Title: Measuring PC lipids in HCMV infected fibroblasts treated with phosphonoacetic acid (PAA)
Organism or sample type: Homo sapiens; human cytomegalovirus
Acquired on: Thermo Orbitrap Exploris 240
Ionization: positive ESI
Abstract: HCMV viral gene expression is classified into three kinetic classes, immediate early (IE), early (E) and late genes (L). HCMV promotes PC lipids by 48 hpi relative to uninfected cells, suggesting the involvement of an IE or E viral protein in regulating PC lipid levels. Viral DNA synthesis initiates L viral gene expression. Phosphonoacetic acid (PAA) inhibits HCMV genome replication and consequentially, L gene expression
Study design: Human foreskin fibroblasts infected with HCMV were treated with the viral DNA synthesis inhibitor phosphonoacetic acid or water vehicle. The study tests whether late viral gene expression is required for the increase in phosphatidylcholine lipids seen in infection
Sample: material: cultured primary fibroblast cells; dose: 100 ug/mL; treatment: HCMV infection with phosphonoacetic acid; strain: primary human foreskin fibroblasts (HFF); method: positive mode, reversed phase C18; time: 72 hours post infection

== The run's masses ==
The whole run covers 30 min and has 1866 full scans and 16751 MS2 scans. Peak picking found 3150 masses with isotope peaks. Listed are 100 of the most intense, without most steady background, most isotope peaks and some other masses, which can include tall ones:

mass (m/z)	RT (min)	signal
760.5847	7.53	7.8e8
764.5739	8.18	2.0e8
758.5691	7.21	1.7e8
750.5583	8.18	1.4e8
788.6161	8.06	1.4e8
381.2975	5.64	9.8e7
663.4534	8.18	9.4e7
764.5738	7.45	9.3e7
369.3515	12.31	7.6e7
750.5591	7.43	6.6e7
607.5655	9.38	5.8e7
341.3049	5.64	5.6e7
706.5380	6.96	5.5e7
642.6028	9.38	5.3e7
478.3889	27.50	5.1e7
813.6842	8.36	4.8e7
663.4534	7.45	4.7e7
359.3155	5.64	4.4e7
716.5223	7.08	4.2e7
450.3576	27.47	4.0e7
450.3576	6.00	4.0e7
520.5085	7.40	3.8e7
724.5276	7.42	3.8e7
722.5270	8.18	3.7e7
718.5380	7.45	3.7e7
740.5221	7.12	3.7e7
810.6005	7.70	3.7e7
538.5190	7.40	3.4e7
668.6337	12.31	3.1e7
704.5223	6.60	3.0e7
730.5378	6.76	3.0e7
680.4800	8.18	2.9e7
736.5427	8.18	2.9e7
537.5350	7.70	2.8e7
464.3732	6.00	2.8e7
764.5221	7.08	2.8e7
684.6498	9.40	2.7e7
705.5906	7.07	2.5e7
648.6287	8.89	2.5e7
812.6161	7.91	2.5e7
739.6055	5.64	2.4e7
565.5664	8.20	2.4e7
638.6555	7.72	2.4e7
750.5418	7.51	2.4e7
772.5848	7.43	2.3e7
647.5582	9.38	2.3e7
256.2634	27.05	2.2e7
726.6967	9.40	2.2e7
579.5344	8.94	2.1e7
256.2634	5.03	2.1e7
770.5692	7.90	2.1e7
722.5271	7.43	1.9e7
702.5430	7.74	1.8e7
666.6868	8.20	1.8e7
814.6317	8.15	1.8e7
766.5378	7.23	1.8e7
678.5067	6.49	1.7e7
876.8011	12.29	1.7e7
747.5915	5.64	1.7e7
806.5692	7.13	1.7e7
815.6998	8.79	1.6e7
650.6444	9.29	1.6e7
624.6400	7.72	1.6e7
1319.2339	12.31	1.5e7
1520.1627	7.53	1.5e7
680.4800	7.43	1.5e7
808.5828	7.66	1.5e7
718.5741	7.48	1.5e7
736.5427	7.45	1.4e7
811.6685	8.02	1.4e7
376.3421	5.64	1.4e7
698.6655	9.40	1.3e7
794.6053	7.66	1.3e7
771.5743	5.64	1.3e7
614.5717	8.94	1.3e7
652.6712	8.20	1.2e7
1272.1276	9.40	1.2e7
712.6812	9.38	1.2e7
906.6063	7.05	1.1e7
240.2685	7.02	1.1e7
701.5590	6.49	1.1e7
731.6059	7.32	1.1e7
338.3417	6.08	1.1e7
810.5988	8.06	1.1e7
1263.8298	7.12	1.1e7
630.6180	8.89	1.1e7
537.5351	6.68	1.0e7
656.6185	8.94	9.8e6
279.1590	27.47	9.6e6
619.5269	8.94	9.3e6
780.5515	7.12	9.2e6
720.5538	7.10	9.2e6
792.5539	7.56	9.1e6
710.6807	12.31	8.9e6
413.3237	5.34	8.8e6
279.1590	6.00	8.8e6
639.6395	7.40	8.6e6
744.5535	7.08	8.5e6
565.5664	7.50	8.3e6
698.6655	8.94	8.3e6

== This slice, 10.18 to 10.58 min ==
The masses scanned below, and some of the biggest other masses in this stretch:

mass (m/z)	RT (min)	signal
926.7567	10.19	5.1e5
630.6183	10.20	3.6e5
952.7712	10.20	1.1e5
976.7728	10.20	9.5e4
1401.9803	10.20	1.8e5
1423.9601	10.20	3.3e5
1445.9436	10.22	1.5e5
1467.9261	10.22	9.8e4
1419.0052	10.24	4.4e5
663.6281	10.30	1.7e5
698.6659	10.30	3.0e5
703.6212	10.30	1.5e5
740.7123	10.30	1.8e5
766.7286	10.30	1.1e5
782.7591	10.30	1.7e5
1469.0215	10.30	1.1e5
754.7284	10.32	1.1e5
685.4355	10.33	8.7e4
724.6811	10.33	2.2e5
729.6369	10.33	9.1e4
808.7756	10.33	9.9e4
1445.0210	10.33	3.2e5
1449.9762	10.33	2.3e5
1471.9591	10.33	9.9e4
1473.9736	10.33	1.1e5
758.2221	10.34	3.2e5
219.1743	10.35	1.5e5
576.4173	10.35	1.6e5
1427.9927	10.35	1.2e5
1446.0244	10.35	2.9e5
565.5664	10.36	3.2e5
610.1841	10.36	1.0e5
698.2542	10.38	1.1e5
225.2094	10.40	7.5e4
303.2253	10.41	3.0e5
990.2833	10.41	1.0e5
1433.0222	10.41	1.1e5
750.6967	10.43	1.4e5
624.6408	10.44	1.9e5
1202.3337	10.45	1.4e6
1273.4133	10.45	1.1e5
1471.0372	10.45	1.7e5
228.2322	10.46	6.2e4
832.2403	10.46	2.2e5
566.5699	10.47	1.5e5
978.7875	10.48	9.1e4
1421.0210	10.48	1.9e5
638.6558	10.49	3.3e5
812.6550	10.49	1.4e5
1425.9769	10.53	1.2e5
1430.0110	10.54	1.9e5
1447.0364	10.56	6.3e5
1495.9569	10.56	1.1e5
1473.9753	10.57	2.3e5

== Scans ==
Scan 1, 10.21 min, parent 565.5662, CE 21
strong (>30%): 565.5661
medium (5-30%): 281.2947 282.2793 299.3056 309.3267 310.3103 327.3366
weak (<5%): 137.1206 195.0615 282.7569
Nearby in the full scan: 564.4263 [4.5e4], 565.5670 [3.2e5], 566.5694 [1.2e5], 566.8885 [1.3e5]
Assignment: Assigned ions: 310.3103 C20H40NO+, 299.3056 C18H39N2O+, 282.2793 C18H36NO+. [M+H]+ of C36H72N2O2; probably N-[2-(hexadecanoylamino)ethyl]octadecanamide, CCCCCCCCCCCCCCCCCC(=O)NCCNC(=O)CCCCCCCCCCCCCCC or a near isomer. Likely class: Fatty Acyls.

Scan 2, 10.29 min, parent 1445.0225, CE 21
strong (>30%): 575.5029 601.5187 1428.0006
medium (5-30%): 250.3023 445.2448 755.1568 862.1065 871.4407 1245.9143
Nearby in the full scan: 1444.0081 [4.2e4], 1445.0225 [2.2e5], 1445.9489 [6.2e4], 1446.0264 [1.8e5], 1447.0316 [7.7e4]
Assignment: Composition C79H148NO17P2+; not identified further. Some main peaks are unassigned, so the spectrum may be mixed.

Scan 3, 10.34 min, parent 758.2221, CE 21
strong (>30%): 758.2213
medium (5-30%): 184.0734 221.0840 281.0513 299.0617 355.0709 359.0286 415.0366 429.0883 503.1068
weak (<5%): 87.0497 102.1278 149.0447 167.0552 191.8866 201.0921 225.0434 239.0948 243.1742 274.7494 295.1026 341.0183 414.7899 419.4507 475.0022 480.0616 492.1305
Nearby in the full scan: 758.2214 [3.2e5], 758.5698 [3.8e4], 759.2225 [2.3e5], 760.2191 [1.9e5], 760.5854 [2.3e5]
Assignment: Unassigned.

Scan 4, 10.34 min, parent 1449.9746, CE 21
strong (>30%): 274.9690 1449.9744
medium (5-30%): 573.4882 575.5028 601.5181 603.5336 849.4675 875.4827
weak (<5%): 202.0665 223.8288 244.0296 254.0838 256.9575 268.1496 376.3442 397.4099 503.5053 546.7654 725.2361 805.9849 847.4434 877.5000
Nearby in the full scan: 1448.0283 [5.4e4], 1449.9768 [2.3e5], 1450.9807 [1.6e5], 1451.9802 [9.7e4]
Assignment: Comes out with scan 2, and the two masses fit one molecule, C79H144O17P2, as [M+NH4]+ there and [M+Na]+ here. Tentatively the lipid CL 70:5 (C79H144O17P2, [M+Na]+).

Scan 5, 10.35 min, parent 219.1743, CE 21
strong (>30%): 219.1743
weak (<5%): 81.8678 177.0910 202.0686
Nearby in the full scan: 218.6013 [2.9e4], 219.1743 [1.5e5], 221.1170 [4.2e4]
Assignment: Ion formula probably C15H23O+. This scan alone may not settle the call.

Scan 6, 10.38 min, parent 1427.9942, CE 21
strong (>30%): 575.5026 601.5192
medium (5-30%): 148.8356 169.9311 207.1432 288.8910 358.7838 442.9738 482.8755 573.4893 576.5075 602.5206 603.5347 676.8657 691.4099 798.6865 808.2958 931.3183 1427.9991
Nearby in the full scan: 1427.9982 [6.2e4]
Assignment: Elutes with scan 4, and the two masses fit one molecule, C79H144O17P2, as [M+Na]+ there and [M+H]+ here. The ion is then C79H145O17P2+.

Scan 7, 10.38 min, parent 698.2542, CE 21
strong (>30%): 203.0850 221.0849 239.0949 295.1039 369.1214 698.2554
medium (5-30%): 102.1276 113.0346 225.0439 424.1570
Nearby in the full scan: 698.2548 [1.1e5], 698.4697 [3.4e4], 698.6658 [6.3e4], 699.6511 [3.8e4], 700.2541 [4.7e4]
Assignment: Unknown.

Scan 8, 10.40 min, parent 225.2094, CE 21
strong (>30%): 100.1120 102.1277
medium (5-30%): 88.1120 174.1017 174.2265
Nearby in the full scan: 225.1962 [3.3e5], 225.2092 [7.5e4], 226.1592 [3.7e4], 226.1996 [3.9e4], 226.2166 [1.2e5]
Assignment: Unknown. The spectrum may be mixed.

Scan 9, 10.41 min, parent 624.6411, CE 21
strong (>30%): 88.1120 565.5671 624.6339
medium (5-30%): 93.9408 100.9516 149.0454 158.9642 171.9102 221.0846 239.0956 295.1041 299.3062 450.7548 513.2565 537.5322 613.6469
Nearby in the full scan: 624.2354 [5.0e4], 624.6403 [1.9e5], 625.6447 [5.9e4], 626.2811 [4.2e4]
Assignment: Mass differences fit C3H9N to 565.5671.

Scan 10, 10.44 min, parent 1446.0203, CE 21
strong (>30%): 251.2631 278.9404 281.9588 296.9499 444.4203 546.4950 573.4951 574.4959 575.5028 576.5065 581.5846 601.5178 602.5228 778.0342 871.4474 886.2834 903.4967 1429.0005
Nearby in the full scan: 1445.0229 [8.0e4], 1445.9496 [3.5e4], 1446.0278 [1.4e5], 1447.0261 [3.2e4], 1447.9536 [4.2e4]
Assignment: Composition C79H148NO17P2+; not identified further. The selected precursor is its M+1 isotope peak.

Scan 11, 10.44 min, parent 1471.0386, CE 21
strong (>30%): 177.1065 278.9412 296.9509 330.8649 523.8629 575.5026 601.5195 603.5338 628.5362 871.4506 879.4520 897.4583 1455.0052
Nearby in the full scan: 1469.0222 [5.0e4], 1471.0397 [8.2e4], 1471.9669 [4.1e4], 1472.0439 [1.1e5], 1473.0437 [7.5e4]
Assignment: Ion formula probably C81H150NO17P2+. This spectrum alone may not be enough to confirm it. Some main peaks are unassigned, so the spectrum may be mixed.

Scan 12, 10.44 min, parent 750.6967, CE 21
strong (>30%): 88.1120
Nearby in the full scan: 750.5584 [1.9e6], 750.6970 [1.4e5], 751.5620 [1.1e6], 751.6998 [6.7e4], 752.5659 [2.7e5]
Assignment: Candidate ion formulas, none certain: C47H92NO5+, score 0.86. The spectrum may be mixed.

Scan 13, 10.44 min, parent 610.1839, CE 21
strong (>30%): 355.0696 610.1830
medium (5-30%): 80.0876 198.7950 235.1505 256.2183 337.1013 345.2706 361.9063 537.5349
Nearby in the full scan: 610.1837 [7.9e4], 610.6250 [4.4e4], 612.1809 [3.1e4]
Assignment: Likely siloxane background ion. This scan alone may not settle the call.

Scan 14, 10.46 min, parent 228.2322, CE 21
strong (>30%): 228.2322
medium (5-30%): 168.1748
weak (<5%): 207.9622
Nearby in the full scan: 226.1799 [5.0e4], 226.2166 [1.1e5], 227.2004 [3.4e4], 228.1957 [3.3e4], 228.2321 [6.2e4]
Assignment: Ion formula probably C14H30NO+. This scan alone may not settle the call.

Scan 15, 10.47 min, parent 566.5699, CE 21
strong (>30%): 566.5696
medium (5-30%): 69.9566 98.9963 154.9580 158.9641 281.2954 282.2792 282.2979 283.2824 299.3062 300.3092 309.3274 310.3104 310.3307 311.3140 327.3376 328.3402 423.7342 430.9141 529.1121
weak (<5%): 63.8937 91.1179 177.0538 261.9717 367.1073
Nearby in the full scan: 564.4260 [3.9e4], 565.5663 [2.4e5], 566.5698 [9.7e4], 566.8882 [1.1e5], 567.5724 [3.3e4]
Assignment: Composition C36H73N2O2+; not identified further. The selected precursor is its M+1 isotope peak. The spectrum may be mixed.

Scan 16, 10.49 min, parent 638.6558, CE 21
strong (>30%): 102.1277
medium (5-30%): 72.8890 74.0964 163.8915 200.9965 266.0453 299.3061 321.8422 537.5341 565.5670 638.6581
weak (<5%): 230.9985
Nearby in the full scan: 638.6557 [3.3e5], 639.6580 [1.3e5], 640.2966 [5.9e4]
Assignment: Candidate ion formulas, none certain: C40H84N3O2+, score 0.58. Under C40H84N3O2+: peaks explained: 565.5670 C36H73N2O2+, 537.5341 C34H69N2O2+, 299.3061 C18H39N2O+, 102.1277 C6H16N+.

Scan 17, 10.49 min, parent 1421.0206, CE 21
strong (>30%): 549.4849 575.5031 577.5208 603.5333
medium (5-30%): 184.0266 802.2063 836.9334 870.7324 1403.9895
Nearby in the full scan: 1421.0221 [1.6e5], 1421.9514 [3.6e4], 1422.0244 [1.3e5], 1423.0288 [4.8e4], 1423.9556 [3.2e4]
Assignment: Ion formula probably C77H148NO17P2+. Some main peaks are unassigned, so the spectrum may be mixed.

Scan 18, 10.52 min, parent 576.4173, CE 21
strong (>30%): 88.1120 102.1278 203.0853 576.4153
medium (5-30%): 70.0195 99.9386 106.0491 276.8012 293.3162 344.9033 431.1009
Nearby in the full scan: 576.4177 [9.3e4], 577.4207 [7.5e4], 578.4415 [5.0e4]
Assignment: Candidate ion formulas, none certain: C34H59NO4P+, score 0.31.

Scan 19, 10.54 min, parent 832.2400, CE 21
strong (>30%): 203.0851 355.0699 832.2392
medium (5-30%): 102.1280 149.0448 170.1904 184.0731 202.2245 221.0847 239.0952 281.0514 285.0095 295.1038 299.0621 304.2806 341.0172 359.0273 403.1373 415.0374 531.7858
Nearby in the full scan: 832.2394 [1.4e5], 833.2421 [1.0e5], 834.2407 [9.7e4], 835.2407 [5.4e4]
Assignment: Unknown.

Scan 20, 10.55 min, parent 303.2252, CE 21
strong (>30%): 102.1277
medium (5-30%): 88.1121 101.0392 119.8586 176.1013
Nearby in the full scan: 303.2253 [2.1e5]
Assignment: No confident match or formula.

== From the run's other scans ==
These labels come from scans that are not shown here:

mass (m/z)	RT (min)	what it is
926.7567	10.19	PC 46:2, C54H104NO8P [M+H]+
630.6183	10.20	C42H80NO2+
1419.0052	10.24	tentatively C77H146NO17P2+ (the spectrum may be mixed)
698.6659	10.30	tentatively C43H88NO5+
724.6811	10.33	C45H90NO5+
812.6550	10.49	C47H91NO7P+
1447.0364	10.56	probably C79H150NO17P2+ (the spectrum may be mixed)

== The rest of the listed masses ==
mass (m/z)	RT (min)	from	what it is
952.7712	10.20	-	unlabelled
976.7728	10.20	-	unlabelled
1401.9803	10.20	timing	probably [M+H]+ of the molecule that gives 1419.0052 (tentatively C77H142O17P2)
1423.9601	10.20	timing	probably [M+Na]+ of the molecule that gives 1419.0052 (tentatively C77H142O17P2)
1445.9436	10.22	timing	probably [M+2Na-H]+ of the molecule that gives 1419.0052 (tentatively C77H142O17P2)
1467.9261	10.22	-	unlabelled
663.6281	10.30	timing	probably [M+H-H2O]+ of the molecule that gives 698.6659 (tentatively C43H84O5)
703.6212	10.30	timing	probably [M+Na]+ of the molecule that gives 698.6659 (tentatively C43H84O5)
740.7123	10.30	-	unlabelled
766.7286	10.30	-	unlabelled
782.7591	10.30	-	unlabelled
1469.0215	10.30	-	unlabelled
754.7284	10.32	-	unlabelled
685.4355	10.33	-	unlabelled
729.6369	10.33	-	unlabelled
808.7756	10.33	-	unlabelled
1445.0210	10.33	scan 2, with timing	probably [M+NH4]+ of the molecule that gives 1449.9762 (tentatively CL 70:5)
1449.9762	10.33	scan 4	tentatively CL 70:5, C79H144O17P2 [M+Na]+
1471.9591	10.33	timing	probably [M+2Na-H]+ of the molecule that gives 1449.9762 (tentatively CL 70:5)
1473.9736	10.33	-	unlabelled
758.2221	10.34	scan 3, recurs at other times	unlabelled (perhaps background, or a peak's tail)
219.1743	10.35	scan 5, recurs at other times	tentatively C15H23O+ (perhaps background, or a peak's tail)
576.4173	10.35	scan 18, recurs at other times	unlabelled (perhaps background, or a peak's tail)
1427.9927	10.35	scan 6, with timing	probably [M+H]+ of the molecule that gives 1449.9762 (tentatively CL 70:5)
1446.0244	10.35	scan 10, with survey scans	probably an isotope peak of 1445.0210
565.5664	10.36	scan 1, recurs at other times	likely N-[2-(hexadecanoylamino)ethyl]octadecanamide or an isomer, C36H72N2O2 [M+H]+, usually a lab contaminant (perhaps background, or a peak's tail)
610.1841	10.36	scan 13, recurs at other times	probably a siloxane background ion (perhaps background, or a peak's tail)
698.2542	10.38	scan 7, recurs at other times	unlabelled (perhaps background, or a peak's tail)
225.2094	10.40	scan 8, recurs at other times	unlabelled (perhaps background, or a peak's tail)
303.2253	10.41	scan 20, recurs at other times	unlabelled (perhaps background, or a peak's tail)
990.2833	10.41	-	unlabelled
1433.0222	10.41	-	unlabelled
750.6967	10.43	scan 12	unlabelled
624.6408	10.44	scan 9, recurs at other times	unlabelled (perhaps background, or a peak's tail)
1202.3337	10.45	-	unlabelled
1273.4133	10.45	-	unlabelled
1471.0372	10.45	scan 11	tentatively C81H150NO17P2+ (the spectrum may be mixed)
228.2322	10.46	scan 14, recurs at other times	tentatively C14H30NO+ (perhaps background, or a peak's tail)
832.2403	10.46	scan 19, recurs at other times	unlabelled (perhaps background, or a peak's tail)
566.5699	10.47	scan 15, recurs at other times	perhaps an isotope peak of C36H73N2O2+ (perhaps background, or a peak's tail)
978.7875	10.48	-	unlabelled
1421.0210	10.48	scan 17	tentatively C77H148NO17P2+ (the spectrum may be mixed)
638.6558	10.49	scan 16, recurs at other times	unlabelled (perhaps background, or a peak's tail)
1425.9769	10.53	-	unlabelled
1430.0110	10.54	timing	probably [M+H]+ of the molecule that gives 1447.0364 (C79H146O17P2)
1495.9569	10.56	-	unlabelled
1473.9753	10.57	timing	probably [M+2Na-H]+ of the molecule that gives 1447.0364 (C79H146O17P2)

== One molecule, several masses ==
- At 10.24 min, 4 masses probably come from one molecule, C77H142O17P2: 1419.0052 [M+NH4]+, 1401.9803 [M+H]+, 1423.9601 [M+Na]+ and 1445.9436 [M+2Na-H]+.
- At 10.30 min, 3 masses probably come from one molecule, C43H84O5: 698.6659 [M+NH4]+, 703.6212 [M+Na]+ and 663.6281 [M+H-H2O]+.
- At 10.33 min, 4 masses probably come from one molecule, tentatively CL 70:5 (C79H144O17P2): 1449.9762 [M+Na]+, 1427.9927 [M+H]+, 1445.0210 [M+NH4]+ and 1471.9591 [M+2Na-H]+.
- At 10.56 min, 3 masses probably come from one molecule, C79H146O17P2: 1447.0364 [M+NH4]+, 1430.0110 [M+H]+ and 1473.9753 [M+2Na-H]+.